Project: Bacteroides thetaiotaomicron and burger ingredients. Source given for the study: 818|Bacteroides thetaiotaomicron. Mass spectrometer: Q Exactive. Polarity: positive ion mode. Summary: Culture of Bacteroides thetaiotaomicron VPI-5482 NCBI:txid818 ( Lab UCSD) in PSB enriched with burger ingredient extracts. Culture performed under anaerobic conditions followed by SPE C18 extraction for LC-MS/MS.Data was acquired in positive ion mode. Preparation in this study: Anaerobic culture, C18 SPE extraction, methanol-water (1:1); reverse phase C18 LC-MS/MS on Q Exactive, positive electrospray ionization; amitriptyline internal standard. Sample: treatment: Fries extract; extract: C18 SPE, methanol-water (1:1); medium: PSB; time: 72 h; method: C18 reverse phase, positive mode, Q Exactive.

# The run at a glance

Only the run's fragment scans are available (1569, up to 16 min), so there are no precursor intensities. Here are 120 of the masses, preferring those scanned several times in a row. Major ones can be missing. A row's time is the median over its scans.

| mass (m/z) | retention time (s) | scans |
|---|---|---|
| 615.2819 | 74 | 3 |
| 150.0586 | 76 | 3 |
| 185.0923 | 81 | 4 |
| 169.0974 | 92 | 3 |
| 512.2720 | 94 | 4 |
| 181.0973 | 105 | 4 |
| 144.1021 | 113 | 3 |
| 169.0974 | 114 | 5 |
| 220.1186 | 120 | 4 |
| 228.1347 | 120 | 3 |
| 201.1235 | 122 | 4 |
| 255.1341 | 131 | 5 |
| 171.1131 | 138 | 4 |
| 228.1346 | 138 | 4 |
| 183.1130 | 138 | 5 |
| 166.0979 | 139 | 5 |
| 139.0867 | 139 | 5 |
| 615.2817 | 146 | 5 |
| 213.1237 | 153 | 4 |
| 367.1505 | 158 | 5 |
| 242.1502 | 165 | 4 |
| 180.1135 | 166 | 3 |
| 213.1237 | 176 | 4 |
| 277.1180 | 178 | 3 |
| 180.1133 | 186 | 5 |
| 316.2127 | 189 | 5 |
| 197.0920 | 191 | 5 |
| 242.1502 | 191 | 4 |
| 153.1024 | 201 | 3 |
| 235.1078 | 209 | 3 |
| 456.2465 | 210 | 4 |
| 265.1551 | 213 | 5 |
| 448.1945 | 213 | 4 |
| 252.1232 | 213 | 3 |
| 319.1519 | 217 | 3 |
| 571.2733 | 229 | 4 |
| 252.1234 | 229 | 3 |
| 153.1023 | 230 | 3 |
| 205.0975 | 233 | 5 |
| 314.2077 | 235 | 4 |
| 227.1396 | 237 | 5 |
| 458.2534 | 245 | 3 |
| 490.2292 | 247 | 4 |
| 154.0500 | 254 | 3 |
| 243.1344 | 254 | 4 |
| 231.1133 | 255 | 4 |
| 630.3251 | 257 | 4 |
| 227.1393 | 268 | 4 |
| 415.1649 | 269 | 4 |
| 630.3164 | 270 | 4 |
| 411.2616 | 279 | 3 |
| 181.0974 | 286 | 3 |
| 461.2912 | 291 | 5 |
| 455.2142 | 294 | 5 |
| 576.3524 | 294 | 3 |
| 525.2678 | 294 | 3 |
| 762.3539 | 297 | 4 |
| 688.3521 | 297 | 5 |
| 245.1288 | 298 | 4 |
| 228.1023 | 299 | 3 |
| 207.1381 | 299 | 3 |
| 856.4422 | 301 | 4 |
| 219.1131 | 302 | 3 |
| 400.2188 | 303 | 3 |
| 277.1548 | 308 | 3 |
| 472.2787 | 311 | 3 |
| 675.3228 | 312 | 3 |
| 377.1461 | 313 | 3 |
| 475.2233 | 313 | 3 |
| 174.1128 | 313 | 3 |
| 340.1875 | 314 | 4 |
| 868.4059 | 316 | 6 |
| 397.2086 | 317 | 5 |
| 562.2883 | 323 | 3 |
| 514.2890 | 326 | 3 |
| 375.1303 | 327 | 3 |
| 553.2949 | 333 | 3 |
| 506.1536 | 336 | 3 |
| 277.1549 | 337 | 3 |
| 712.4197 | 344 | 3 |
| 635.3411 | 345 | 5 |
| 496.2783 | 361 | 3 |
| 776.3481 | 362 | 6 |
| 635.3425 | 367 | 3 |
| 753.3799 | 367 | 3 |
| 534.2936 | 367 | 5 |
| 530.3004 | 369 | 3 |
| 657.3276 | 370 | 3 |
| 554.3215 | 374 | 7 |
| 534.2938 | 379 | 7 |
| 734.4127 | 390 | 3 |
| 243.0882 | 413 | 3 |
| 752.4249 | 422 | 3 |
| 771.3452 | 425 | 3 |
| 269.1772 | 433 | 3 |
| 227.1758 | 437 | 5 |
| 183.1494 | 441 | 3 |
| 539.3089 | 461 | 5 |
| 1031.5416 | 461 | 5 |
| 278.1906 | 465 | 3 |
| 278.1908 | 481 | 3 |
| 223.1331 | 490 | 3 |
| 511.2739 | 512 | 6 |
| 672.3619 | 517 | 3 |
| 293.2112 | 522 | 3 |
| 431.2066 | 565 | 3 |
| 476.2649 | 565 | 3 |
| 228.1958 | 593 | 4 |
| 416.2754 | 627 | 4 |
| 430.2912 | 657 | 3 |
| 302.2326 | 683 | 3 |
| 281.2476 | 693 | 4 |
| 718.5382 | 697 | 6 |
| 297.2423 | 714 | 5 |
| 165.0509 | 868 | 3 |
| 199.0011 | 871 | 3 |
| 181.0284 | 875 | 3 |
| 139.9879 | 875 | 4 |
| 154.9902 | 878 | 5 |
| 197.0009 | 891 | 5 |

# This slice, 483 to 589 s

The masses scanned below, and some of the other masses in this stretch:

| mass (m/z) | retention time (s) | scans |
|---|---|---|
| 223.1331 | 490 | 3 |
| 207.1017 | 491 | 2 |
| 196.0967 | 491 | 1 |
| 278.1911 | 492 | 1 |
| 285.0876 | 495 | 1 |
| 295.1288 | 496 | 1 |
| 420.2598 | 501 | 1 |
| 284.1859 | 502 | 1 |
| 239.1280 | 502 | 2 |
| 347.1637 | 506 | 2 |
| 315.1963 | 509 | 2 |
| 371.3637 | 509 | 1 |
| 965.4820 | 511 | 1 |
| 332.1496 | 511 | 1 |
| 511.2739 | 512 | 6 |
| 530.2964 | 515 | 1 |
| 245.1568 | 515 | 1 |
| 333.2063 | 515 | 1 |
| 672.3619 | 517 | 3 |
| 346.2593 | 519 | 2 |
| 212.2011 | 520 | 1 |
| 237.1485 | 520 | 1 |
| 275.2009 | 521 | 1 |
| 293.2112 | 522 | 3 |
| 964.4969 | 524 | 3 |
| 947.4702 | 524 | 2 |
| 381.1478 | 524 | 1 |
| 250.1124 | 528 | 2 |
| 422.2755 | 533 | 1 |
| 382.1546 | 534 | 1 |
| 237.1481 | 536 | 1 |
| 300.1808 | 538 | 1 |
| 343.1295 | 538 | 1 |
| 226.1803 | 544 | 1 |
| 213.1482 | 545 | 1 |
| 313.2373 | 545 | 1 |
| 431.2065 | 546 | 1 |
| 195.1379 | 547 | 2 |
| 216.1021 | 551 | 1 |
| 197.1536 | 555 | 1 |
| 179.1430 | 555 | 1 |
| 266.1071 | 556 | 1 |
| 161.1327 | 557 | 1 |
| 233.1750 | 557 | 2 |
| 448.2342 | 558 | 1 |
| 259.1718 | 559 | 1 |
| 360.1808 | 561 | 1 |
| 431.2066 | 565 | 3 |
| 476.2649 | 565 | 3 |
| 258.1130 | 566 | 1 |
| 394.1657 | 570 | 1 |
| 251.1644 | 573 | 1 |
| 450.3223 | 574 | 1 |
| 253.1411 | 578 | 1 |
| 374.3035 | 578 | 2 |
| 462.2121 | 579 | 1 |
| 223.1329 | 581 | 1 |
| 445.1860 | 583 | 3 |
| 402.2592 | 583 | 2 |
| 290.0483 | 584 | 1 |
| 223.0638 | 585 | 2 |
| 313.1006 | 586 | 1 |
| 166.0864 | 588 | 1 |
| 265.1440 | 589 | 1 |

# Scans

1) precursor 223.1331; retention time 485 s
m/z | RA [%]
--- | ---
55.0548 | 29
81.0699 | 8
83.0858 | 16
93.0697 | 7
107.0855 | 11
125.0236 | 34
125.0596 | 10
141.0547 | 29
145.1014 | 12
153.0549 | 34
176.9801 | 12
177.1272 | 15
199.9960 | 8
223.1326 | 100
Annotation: Ion formula C13H19O3+; adduct and structure open.
Assigned peaks:
  223.1326 C13H19O3+ (precursor)
  177.1272 C12H17O+ (CH2O2 lost)
  153.0549 C8H9O3+ (C5H10 lost)
  145.1014 C11H13+ (C2H6O3 lost)
  141.0547 C7H9O3+ (C6H10 lost)
  125.0596 C7H9O2+ (C6H10O lost)
  125.0236 C6H5O3+ (C7H14 lost)
  107.0855 C8H11+
  93.0697 C7H9+
  83.0858 C6H11+
  81.0699 C6H9+
  55.0548 C4H7+

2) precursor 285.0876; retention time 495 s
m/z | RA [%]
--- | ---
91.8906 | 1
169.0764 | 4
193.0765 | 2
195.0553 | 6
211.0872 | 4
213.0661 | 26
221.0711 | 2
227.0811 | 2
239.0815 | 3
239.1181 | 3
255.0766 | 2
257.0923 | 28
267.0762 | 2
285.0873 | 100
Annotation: C15H13N2O4+; most likely C15H12N2O4 as [M+H]+. No structure assigned. Likely class: Harmala alkaloids.
Assigned peaks:
  285.0873 C15H13N2O4+ (precursor)
  267.0762 C15H11N2O3+ (H2O lost)
  257.0923 C14H13N2O3+ (CO lost)
  255.0766 C14H11N2O3+ (CH2O lost)
  239.0815 C14H11N2O2+ (CH2O2 lost)
  227.0811 C13H11N2O2+ (C2H2O2 lost)
  221.0711 C14H9N2O+ (CH2O2 + H2O lost)
  213.0661 C12H9N2O2+ (C3H4O2 lost)
  211.0872 C13H11N2O+ (C2H2O3 lost)
  195.0553 C12H7N2O+ (C3H6O3 lost)
  193.0765 C13H9N2+ (C2H4O4 lost)
  169.0764 C11H9N2+
Ranked candidates for C15H12N2O4 [M+H]+:
  O=C(O)c1cc2c([nH]c3ccccc32)c(C(=O)CCO)n1 (in silico) (0.12)
  CC(O)C(=O)c1nc(C(=O)O)cc2c1[nH]c1ccccc12 (in silico) (0.03)
  O=C(CC(O)C(=O)O)c1nccc2c1[nH]c1ccccc12 (in silico) (0.03)
  not listed (0.82)

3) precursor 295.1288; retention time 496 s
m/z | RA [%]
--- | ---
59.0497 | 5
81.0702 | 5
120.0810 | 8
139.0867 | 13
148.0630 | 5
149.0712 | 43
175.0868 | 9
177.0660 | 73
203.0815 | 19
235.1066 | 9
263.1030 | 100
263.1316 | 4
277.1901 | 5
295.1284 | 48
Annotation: Mass differences fit CH4O to 263.1030, C6H10O4 to 149.0712. Tentative formulas, best first: C14H19N2O5+, score 0.53. The first would be C14H18N2O5 as [M+H]+. Assuming C14H19N2O5+: peaks explained: 263.1030 C13H15N2O4+, 203.0815 C11H11N2O2+, 177.0660 C9H9N2O2+, 175.0868 C10H11N2O+, 149.0712 C8H9N2O+, 139.0867 C7H11N2O+, 120.0810 C8H10N+, 81.0702 C6H9+, 59.0497 C3H7O+.

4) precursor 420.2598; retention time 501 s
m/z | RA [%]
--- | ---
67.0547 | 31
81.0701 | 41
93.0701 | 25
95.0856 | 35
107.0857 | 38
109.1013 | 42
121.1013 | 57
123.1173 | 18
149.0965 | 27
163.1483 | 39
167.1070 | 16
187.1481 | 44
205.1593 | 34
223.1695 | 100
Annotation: C20H38NO8+; most likely C20H34O8 as [M+NH4]+. No structure assigned.
Assigned peaks:
  223.1695 C14H23O2+
  205.1593 C14H21O+
  187.1481 C14H19+
  167.1070 C10H15O2+
  163.1483 C12H19+
  149.0965 C10H13O+
  123.1173 C9H15+
  121.1013 C9H13+
  109.1013 C8H13+
  107.0857 C8H11+
  95.0856 C7H11+
  93.0701 C7H9+
  81.0701 C6H9+
  67.0547 C5H7+

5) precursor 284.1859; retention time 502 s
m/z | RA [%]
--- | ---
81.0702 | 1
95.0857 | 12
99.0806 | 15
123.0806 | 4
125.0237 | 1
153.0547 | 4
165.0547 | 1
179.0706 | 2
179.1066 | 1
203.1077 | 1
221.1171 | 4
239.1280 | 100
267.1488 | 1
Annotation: Ion formula C15H26NO4+; adduct and structure open.
Assigned peaks:
  239.1280 C13H19O4+ (C2H7N lost)
  221.1171 C13H17O3+
  99.0806 C6H11O+
  95.0857 C7H11+

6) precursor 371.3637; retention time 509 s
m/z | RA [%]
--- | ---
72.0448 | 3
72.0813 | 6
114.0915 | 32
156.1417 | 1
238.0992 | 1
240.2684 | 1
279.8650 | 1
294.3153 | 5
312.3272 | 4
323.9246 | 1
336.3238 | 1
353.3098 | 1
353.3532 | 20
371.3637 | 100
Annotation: C22H47N2O2+; most likely C22H46N2O2 as [M+H]+. No structure assigned. Likely class: Carboxylic acids and derivatives.
Assigned peaks:
  371.3637 C22H47N2O2+ (precursor)
  353.3532 C22H45N2O+ (H2O lost)
  312.3272 C20H42NO+ (C2H5NO lost)
  294.3153 C20H40N+ (C2H7NO2 lost)
  114.0915 C6H12NO+
  72.0813 C4H10N+
  72.0448 C3H6NO+

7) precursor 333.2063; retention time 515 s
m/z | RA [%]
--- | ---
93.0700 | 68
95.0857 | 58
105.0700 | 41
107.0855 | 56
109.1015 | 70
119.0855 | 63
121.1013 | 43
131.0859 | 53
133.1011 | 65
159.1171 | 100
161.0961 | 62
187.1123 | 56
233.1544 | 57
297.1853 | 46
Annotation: Ion formula C20H29O4+; adduct and structure open.
Assigned peaks:
  297.1853 C20H25O2+ (2 H2O lost)
  233.1544 C15H21O2+
  187.1123 C13H15O+
  161.0961 C11H13O+
  159.1171 C12H15+
  133.1011 C10H13+
  131.0859 C10H11+
  121.1013 C9H13+
  119.0855 C9H11+
  109.1015 C8H13+
  107.0855 C8H11+
  105.0700 C8H9+
  95.0857 C7H11+
  93.0700 C7H9+

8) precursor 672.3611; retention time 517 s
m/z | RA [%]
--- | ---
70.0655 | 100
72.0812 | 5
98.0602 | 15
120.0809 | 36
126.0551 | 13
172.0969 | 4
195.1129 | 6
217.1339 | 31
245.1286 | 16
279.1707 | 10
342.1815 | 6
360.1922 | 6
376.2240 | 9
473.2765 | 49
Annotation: C34H50N5O9+; most likely C34H49N5O9 as [M+H]+. No structure assigned.
Assigned peaks:
  376.2240 C20H30N3O4+
  360.1922 C19H26N3O4+
  342.1815 C19H24N3O3+
  279.1707 C15H23N2O3+
  245.1286 C14H17N2O2+
  217.1339 C13H17N2O+
  195.1129 C10H15N2O2+
  172.0969 C8H14NO3+
  126.0551 C6H8NO2+
  120.0809 C8H10N+
  98.0602 C5H8NO+
  72.0812 C4H10N+
  70.0655 C4H8N+

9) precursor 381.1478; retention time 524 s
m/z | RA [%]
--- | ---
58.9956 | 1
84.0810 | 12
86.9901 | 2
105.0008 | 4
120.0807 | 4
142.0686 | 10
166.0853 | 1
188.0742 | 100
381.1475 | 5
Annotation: C18H25N2O5S+; most likely C18H24N2O5S as [M+H]+. No structure assigned. Likely class: Carboxylic acids and derivatives.
Assigned peaks:
  381.1475 C18H25N2O5S+ (precursor)
  188.0742 C8H14NO2S+
  142.0686 C7H12NS+
  105.0008 C3H5O2S+
  84.0810 C5H10N+
Ranked candidates for C18H24N2O5S [M+H]+:
  O=C(O)C(Cc1ccccc1)NC(=O)C1(NC(CS)C(=O)O)CCCC1 (in silico) (0.14)
  not listed (0.86)

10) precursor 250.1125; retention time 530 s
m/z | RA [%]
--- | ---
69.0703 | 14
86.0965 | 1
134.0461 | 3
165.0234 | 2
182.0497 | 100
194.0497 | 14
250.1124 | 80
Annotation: Ion formula C11H16N5S+; adduct and structure open.
Assigned peaks:
  250.1124 C11H16N5S+ (precursor)
  194.0497 C7H8N5S+ (C4H8 lost)
  182.0497 C6H8N5S+ (C5H8 lost)
  69.0703 C5H9+

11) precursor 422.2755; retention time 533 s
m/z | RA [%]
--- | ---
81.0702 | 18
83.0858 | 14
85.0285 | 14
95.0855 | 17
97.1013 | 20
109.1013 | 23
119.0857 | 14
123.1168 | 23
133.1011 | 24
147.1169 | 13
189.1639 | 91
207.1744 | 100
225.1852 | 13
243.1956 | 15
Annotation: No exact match. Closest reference: a known compound, CC(=O)CCC1=C(C)C(OC2OC(CO)C(O)C(O)C2O)C(O)CC1(C)C ([M+NH4]+ 406.2435), shifted by +16.0313 (+CH4). Ion C20H40NO8+, neutral C20H36O8. The link is tentative.
Assigned peaks:
  243.1956 C14H27O3+
  225.1852 C14H25O2+
  207.1744 C14H23O+
  189.1639 C14H21+
  147.1169 C11H15+
  133.1011 C10H13+
  123.1168 C9H15+
  119.0857 C9H11+
  109.1013 C8H13+
  97.1013 C7H13+
  95.0855 C7H11+
  85.0285 C4H5O2+
  83.0858 C6H11+
  81.0702 C6H9+

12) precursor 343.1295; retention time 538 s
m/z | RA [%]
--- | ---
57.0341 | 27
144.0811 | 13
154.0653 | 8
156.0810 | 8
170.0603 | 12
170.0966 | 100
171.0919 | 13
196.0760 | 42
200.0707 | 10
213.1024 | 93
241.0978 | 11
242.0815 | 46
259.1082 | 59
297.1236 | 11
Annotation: Tentative composition C18H19N2O5+.
Assigned peaks:
  297.1236 C17H17N2O3+ (CH2O2 lost)
  259.1082 C14H15N2O3+ (C4H4O2 lost)
  242.0815 C14H12NO3+
  241.0978 C14H13N2O2+
  213.1024 C13H13N2O+
  200.0707 C12H10NO2+
  196.0760 C13H10NO+
  171.0919 C11H11N2+
  170.0966 C12H12N+
  170.0603 C11H8NO+
  156.0810 C11H10N+
  154.0653 C11H8N+
  144.0811 C10H10N+
  57.0341 C3H5O+

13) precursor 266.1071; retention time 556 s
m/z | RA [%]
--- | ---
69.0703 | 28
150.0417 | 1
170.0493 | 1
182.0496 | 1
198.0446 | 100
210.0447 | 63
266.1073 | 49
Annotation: C11H16N5OS+; most likely C11H15N5OS as [M+H]+. No structure assigned. Likely class: Imidazopyrimidines.
Assigned peaks:
  266.1073 C11H16N5OS+ (precursor)
  210.0447 C7H8N5OS+ (C4H8 lost)
  198.0446 C6H8N5OS+ (C5H8 lost)
  69.0703 C5H9+
Ranked candidates for C11H15N5OS [M+H]+:
  CSc1nc(NCC=C(C)C)c2[nH]c(=O)[nH]c2n1 (in silico) (0.14)
  not listed (0.86)

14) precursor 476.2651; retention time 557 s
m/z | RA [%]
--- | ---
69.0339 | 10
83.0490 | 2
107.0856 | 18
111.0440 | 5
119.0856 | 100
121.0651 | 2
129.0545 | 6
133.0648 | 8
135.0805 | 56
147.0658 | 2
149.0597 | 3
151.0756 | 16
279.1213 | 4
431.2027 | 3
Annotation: Tentative composition C26H38NO7+.
Assigned peaks:
  151.0756 C9H11O2+
  135.0805 C9H11O+
  133.0648 C9H9O+
  129.0545 C6H9O3+
  119.0856 C9H11+
  111.0440 C6H7O2+
  107.0856 C8H11+
  69.0339 C4H5O+

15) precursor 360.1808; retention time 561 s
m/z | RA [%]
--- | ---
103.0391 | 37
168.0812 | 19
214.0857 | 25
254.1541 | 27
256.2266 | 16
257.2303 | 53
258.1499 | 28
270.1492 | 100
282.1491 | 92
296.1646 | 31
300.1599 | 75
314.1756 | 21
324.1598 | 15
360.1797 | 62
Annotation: C20H26NO5+; most likely C20H25NO5 as [M+H]+. No structure assigned.
Assigned peaks:
  360.1797 C20H26NO5+ (precursor)
  324.1598 C20H22NO3+ (2 H2O lost)
  314.1756 C19H24NO3+ (CH2O2 lost)
  300.1599 C18H22NO3+ (C2H4O2 lost)
  296.1646 C19H22NO2+ (CH2O2 + H2O lost)
  282.1491 C18H20NO2+ (C2H6O3 lost)
  270.1492 C17H20NO2+ (C3H6O3 lost)
  258.1499 C16H20NO2+
  254.1541 C17H20NO+
  214.0857 C13H12NO2+
  168.0812 C12H10N+
  103.0391 C4H7O3+

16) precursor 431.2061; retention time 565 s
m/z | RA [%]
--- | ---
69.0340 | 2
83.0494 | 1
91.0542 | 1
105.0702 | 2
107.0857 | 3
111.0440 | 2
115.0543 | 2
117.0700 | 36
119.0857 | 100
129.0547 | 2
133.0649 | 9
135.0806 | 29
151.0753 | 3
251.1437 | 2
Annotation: Tentative composition C24H31O7+.
Assigned peaks:
  135.0806 C9H11O+
  133.0649 C9H9O+
  119.0857 C9H11+
  117.0700 C9H9+

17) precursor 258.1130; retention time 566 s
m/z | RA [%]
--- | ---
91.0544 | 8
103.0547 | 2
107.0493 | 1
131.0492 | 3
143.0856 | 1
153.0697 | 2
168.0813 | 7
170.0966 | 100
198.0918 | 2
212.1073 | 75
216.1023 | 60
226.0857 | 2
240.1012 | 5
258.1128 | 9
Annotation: C15H16NO3+; most likely C15H15NO3 as [M+H]+. No structure assigned. Likely class: Carboxylic acids and derivatives.
Assigned peaks:
  258.1128 C15H16NO3+ (precursor)
  240.1012 C15H14NO2+ (H2O lost)
  216.1023 C13H14NO2+ (C2H2O lost)
  212.1073 C14H14NO+ (CH2O2 lost)
  170.0966 C12H12N+ (C3H4O3 lost)
  168.0813 C12H10N+ (C3H6O3 lost)
  91.0544 C7H7+
Ranked candidates for C15H15NO3 [M+H]+:
  CC(=O)c1cccn1C(Cc1ccccc1)C(=O)O (in silico) (0.21)
  2-(1-benzylpyrrol-3-yl)-3-oxobutanoic acid, CC(=O)C(C(=O)O)c1ccn(Cc2ccccc2)c1 (0.03)
  not listed (0.76)

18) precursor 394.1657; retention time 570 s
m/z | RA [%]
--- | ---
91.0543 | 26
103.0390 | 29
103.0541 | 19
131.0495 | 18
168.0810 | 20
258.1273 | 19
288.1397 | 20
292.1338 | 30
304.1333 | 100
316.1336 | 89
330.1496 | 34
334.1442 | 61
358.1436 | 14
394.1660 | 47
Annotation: C23H24NO5+; most likely C23H23NO5 as [M+H]+. No structure assigned.
Assigned peaks:
  394.1660 C23H24NO5+ (precursor)
  358.1436 C23H20NO3+ (2 H2O lost)
  334.1442 C21H20NO3+ (C2H4O2 lost)
  330.1496 C22H20NO2+ (CH2O2 + H2O lost)
  316.1336 C21H18NO2+ (C2H6O3 lost)
  304.1333 C20H18NO2+ (C3H6O3 lost)
  292.1338 C19H18NO2+
  288.1397 C20H18NO+
  258.1273 C19H16N+
  168.0810 C12H10N+
  131.0495 C9H7O+
  103.0541 C8H7+
  103.0390 C4H7O3+
  91.0543 C7H7+

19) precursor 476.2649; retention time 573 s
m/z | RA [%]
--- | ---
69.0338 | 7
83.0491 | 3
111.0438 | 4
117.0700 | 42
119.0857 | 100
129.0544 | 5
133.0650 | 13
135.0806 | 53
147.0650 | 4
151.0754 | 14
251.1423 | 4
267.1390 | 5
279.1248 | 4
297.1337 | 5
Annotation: Tentative composition C26H38NO7+.
Assigned peaks:
  297.1337 C15H21O6+
  267.1390 C18H19O2+
  151.0754 C9H11O2+
  147.0650 C6H11O4+
  135.0806 C9H11O+
  133.0650 C9H9O+
  129.0544 C6H9O3+
  119.0857 C9H11+
  117.0700 C9H9+
  111.0438 C6H7O2+
  69.0338 C4H5O+

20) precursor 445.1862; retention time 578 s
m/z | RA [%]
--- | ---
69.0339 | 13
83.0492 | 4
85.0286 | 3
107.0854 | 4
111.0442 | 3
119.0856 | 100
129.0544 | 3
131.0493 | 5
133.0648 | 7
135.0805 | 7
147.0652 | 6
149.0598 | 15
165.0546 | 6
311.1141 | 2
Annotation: C24H29O8+; most likely C24H28O8 as [M+H]+. No structure assigned.
Assigned peaks:
  165.0546 C9H9O3+
  149.0598 C9H9O2+
  147.0652 C6H11O4+
  135.0805 C9H11O+
  133.0648 C9H9O+
  131.0493 C9H7O+
  119.0856 C9H11+
  107.0854 C8H11+
  69.0339 C4H5O+

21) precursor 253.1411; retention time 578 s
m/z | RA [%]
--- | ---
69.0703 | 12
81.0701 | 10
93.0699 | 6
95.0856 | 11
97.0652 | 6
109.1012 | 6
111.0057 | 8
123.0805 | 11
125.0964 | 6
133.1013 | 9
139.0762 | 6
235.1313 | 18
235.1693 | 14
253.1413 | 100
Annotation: C12H22NaO4+; most likely C12H22O4 as [M+Na]+. No structure assigned. Another ion of the same compound would help confirm this.
Assigned peaks:
  253.1413 C12H22NaO4+ (precursor)
  235.1313 C12H20NaO3+ (H2O lost)
  139.0762 C8H11O2+
  133.1013 C10H13+
  125.0964 C8H13O+
  123.0805 C8H11O+
  111.0057 C3H4NaO3+
  109.1012 C8H13+
  97.0652 C6H9O+
  95.0856 C7H11+
  93.0699 C7H9+
  81.0701 C6H9+
  69.0703 C5H9+

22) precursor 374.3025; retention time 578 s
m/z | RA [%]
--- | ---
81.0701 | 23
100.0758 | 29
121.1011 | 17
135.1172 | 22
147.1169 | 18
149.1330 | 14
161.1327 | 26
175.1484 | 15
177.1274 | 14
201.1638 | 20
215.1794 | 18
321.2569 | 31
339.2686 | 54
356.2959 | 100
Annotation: Low-mass fragments fit 161.1327 C12H17+, 149.1330 C11H17+, 147.1169 C11H15+, 135.1172 C10H15+, 121.1011 C9H13+, 100.0758 C5H10NO+, 81.0701 C6H9+.

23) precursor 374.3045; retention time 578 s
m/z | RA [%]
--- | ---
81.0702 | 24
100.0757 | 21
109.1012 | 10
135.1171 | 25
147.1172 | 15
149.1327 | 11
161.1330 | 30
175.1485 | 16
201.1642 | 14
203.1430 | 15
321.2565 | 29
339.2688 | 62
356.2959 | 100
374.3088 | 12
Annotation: Tentative composition C24H40NO2+.
Assigned peaks:
  374.3088 C24H40NO2+ (precursor)
  356.2959 C24H38NO+ (H2O lost)
  339.2688 C24H35O+ (H2O + NH3 lost)
  203.1430 C14H19O+
  201.1642 C15H21+
  175.1485 C13H19+
  161.1330 C12H17+
  149.1327 C11H17+
  147.1172 C11H15+
  135.1171 C10H15+
  109.1012 C8H13+
  100.0757 C5H10NO+
  81.0702 C6H9+

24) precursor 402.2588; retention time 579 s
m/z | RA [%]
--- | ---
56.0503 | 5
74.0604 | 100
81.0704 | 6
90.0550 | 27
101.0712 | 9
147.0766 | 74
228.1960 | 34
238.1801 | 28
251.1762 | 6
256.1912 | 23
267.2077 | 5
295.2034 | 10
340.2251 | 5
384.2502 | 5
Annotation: C19H36N3O6+; most likely C19H35N3O6 as [M+H]+. No structure assigned.
Assigned peaks:
  384.2502 C19H34N3O5+ (H2O lost)
  267.2077 C15H27N2O2+
  256.1912 C14H26NO3+
  251.1762 C14H23N2O2+
  238.1801 C14H24NO2+
  228.1960 C13H26NO2+
  147.0766 C5H11N2O3+
  101.0712 C4H9N2O+
  90.0550 C3H8NO2+
  81.0704 C6H9+
  74.0604 C3H8NO+
  56.0503 C3H6N+
Ranked candidates for C19H35N3O6 [M+H]+:
  CCCCCCCCCC(=O)NC(C(=O)NCC(=O)NC(C)C(=O)O)C(C)O (in silico) (0.15)
  CCCCCCCCCC(O)CC(=O)NCC(=O)NCC(=O)NC(C)C(=O)O (in silico) (0.03)
  not listed (0.82)

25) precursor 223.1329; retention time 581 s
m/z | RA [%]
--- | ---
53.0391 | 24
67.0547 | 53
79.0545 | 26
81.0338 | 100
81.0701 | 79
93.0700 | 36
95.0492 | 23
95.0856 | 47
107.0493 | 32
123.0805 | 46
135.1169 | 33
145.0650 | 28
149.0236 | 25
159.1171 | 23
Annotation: Ion formula C13H19O3+; adduct and structure open.
Assigned peaks:
  159.1171 C12H15+ (CH2O2 + H2O lost)
  145.0650 C10H9O+
  135.1169 C10H15+ (C3H4O3 lost)
  123.0805 C8H11O+
  107.0493 C7H7O+
  95.0856 C7H11+
  95.0492 C6H7O+
  93.0700 C7H9+
  81.0701 C6H9+
  81.0338 C5H5O+
  79.0545 C6H7+
  67.0547 C5H7+
  53.0391 C4H5+

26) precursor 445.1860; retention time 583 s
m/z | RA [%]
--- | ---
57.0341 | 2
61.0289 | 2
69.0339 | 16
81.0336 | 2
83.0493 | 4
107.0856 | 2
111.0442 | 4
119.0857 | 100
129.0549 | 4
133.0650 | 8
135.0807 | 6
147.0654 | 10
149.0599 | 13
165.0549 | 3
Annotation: Ion formula C24H29O8+; adduct and structure open.
Assigned peaks:
  149.0599 C9H9O2+
  147.0654 C6H11O4+
  135.0807 C9H11O+
  133.0650 C9H9O+
  129.0549 C6H9O3+
  119.0857 C9H11+
  111.0442 C6H7O2+
  83.0493 C5H7O+
  69.0339 C4H5O+

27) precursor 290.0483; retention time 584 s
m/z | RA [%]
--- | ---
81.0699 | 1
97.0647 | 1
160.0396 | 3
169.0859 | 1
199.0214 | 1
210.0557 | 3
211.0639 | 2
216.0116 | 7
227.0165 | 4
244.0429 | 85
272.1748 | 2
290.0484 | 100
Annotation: C14H12NO4S+; most likely C14H11NO4S as [M+H]+. No structure assigned.
Assigned peaks:
  290.0484 C14H12NO4S+ (precursor)
  244.0429 C13H10NO2S+ (CH2O2 lost)
  227.0165 C13H7O2S+ (CH5NO2 lost)
  216.0116 C11H6NO2S+ (C3H6O2 lost)
  210.0557 C13H8NO2+ (CH4O2S lost)
  160.0396 C9H6NO2+

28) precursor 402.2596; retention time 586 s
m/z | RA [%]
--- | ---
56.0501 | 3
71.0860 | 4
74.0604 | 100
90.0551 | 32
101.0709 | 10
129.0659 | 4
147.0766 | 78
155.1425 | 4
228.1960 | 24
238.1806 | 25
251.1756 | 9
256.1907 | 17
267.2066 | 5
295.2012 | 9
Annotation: C19H36N3O6+; most likely C19H35N3O6 as [M+H]+. No structure assigned.
Assigned peaks:
  295.2012 C16H27N2O3+
  267.2066 C15H27N2O2+
  256.1907 C14H26NO3+
  251.1756 C14H23N2O2+
  238.1806 C14H24NO2+
  228.1960 C13H26NO2+
  147.0766 C5H11N2O3+
  129.0659 C5H9N2O2+
  101.0709 C4H9N2O+
  90.0551 C3H8NO2+
  74.0604 C3H8NO+
  71.0860 C5H11+
Ranked candidates for C19H35N3O6 [M+H]+:
  CCCCCCCCCC(=O)NC(C(=O)NCC(=O)NC(C)C(=O)O)C(C)O (in silico) (0.15)
  CCCCCCCCCC(O)CC(=O)NCC(=O)NCC(=O)NC(C)C(=O)O (in silico) (0.03)
  not listed (0.82)

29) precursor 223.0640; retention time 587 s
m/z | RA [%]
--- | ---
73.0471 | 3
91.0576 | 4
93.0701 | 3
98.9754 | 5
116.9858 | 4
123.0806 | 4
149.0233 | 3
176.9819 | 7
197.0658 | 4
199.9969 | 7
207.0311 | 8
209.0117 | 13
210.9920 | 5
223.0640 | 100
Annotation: Probably not a sample metabolite as such: chromium adduct ion, CrC7H18NO2Na+.

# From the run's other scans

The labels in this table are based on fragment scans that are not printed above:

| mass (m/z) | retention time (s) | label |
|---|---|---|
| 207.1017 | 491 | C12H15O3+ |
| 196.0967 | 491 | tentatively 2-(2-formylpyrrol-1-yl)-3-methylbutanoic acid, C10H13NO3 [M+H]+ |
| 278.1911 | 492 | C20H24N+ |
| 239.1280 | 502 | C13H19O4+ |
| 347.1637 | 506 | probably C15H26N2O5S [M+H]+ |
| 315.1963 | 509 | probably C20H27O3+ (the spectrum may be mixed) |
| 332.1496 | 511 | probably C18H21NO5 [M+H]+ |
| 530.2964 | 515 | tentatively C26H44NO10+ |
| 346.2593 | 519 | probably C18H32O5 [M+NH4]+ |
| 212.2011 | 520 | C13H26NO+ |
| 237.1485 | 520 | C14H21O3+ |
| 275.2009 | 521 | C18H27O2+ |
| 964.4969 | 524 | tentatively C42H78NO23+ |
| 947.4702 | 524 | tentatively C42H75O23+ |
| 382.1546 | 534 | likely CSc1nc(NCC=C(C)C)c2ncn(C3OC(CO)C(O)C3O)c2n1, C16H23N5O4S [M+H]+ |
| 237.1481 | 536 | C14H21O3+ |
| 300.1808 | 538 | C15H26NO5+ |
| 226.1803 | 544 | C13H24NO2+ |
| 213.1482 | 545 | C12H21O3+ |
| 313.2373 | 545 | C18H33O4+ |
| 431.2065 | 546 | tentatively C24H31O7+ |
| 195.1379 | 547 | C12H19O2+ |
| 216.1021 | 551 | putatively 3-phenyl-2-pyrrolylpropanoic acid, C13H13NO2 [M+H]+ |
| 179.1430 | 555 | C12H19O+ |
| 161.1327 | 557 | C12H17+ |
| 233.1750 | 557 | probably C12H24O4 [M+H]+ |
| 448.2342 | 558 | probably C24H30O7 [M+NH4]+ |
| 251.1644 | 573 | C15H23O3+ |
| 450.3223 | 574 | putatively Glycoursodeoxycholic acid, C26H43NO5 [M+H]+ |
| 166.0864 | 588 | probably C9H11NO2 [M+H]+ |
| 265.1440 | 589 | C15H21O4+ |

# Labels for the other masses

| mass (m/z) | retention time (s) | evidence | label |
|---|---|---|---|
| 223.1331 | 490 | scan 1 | C13H19O3+ |
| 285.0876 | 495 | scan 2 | probably C15H12N2O4 [M+H]+ |
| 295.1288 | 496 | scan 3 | unassigned |
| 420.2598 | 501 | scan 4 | probably C20H34O8 [M+NH4]+ |
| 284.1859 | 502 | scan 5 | C15H26NO4+ |
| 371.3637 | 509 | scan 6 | probably C22H46N2O2 [M+H]+ |
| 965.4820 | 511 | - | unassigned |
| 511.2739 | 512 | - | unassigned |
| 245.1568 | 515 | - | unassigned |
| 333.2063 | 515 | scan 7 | C20H29O4+ |
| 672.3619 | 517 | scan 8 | probably C34H49N5O9 [M+H]+ |
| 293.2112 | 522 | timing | probably [M+H-2H2O]+ of the molecule that gives 346.2593 (C18H32O5) |
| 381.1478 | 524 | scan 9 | probably C18H24N2O5S [M+H]+ |
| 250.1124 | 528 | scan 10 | C11H16N5S+ |
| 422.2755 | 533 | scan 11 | probably C20H36O8 [M+NH4]+ |
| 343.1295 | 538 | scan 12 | tentatively C18H19N2O5+ |
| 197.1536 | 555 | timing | probably [M+H-2H2O]+ of the molecule that gives 233.1750 (C12H24O4) |
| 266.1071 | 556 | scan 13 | probably C11H15N5OS [M+H]+ |
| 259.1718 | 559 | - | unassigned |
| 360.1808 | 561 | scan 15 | probably C20H25NO5 [M+H]+ |
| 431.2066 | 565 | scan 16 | tentatively C24H31O7+ |
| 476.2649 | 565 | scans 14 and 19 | tentatively C26H38NO7+ |
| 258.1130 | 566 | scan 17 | probably C15H15NO3 [M+H]+ |
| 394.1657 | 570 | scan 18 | probably C23H23NO5 [M+H]+ |
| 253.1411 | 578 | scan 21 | probably C12H22O4 [M+Na]+ |
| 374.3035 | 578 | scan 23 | tentatively C24H40NO2+ |
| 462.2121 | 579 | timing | probably [M+NH4]+ of the molecule that gives 445.1860 (C24H28O8) |
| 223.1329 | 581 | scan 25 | C13H19O3+ |
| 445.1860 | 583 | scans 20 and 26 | probably C24H28O8 [M+H]+ |
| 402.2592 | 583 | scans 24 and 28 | probably C19H35N3O6 [M+H]+ |
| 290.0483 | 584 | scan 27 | probably C14H11NO4S [M+H]+ |
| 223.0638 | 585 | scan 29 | probably a chromium adduct ion |
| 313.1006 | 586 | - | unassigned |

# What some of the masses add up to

- At 519 s, 2 masses probably come from one molecule, C18H32O5: 346.2593 [M+NH4]+ and 293.2112 [M+H-2H2O]+.
- At 557 s, 2 masses probably come from one molecule, C12H24O4: 233.1750 [M+H]+ and 197.1536 [M+H-2H2O]+.
- At 583 s, 2 masses probably come from one molecule, C24H28O8: 445.1860 [M+H]+ and 462.2121 [M+NH4]+.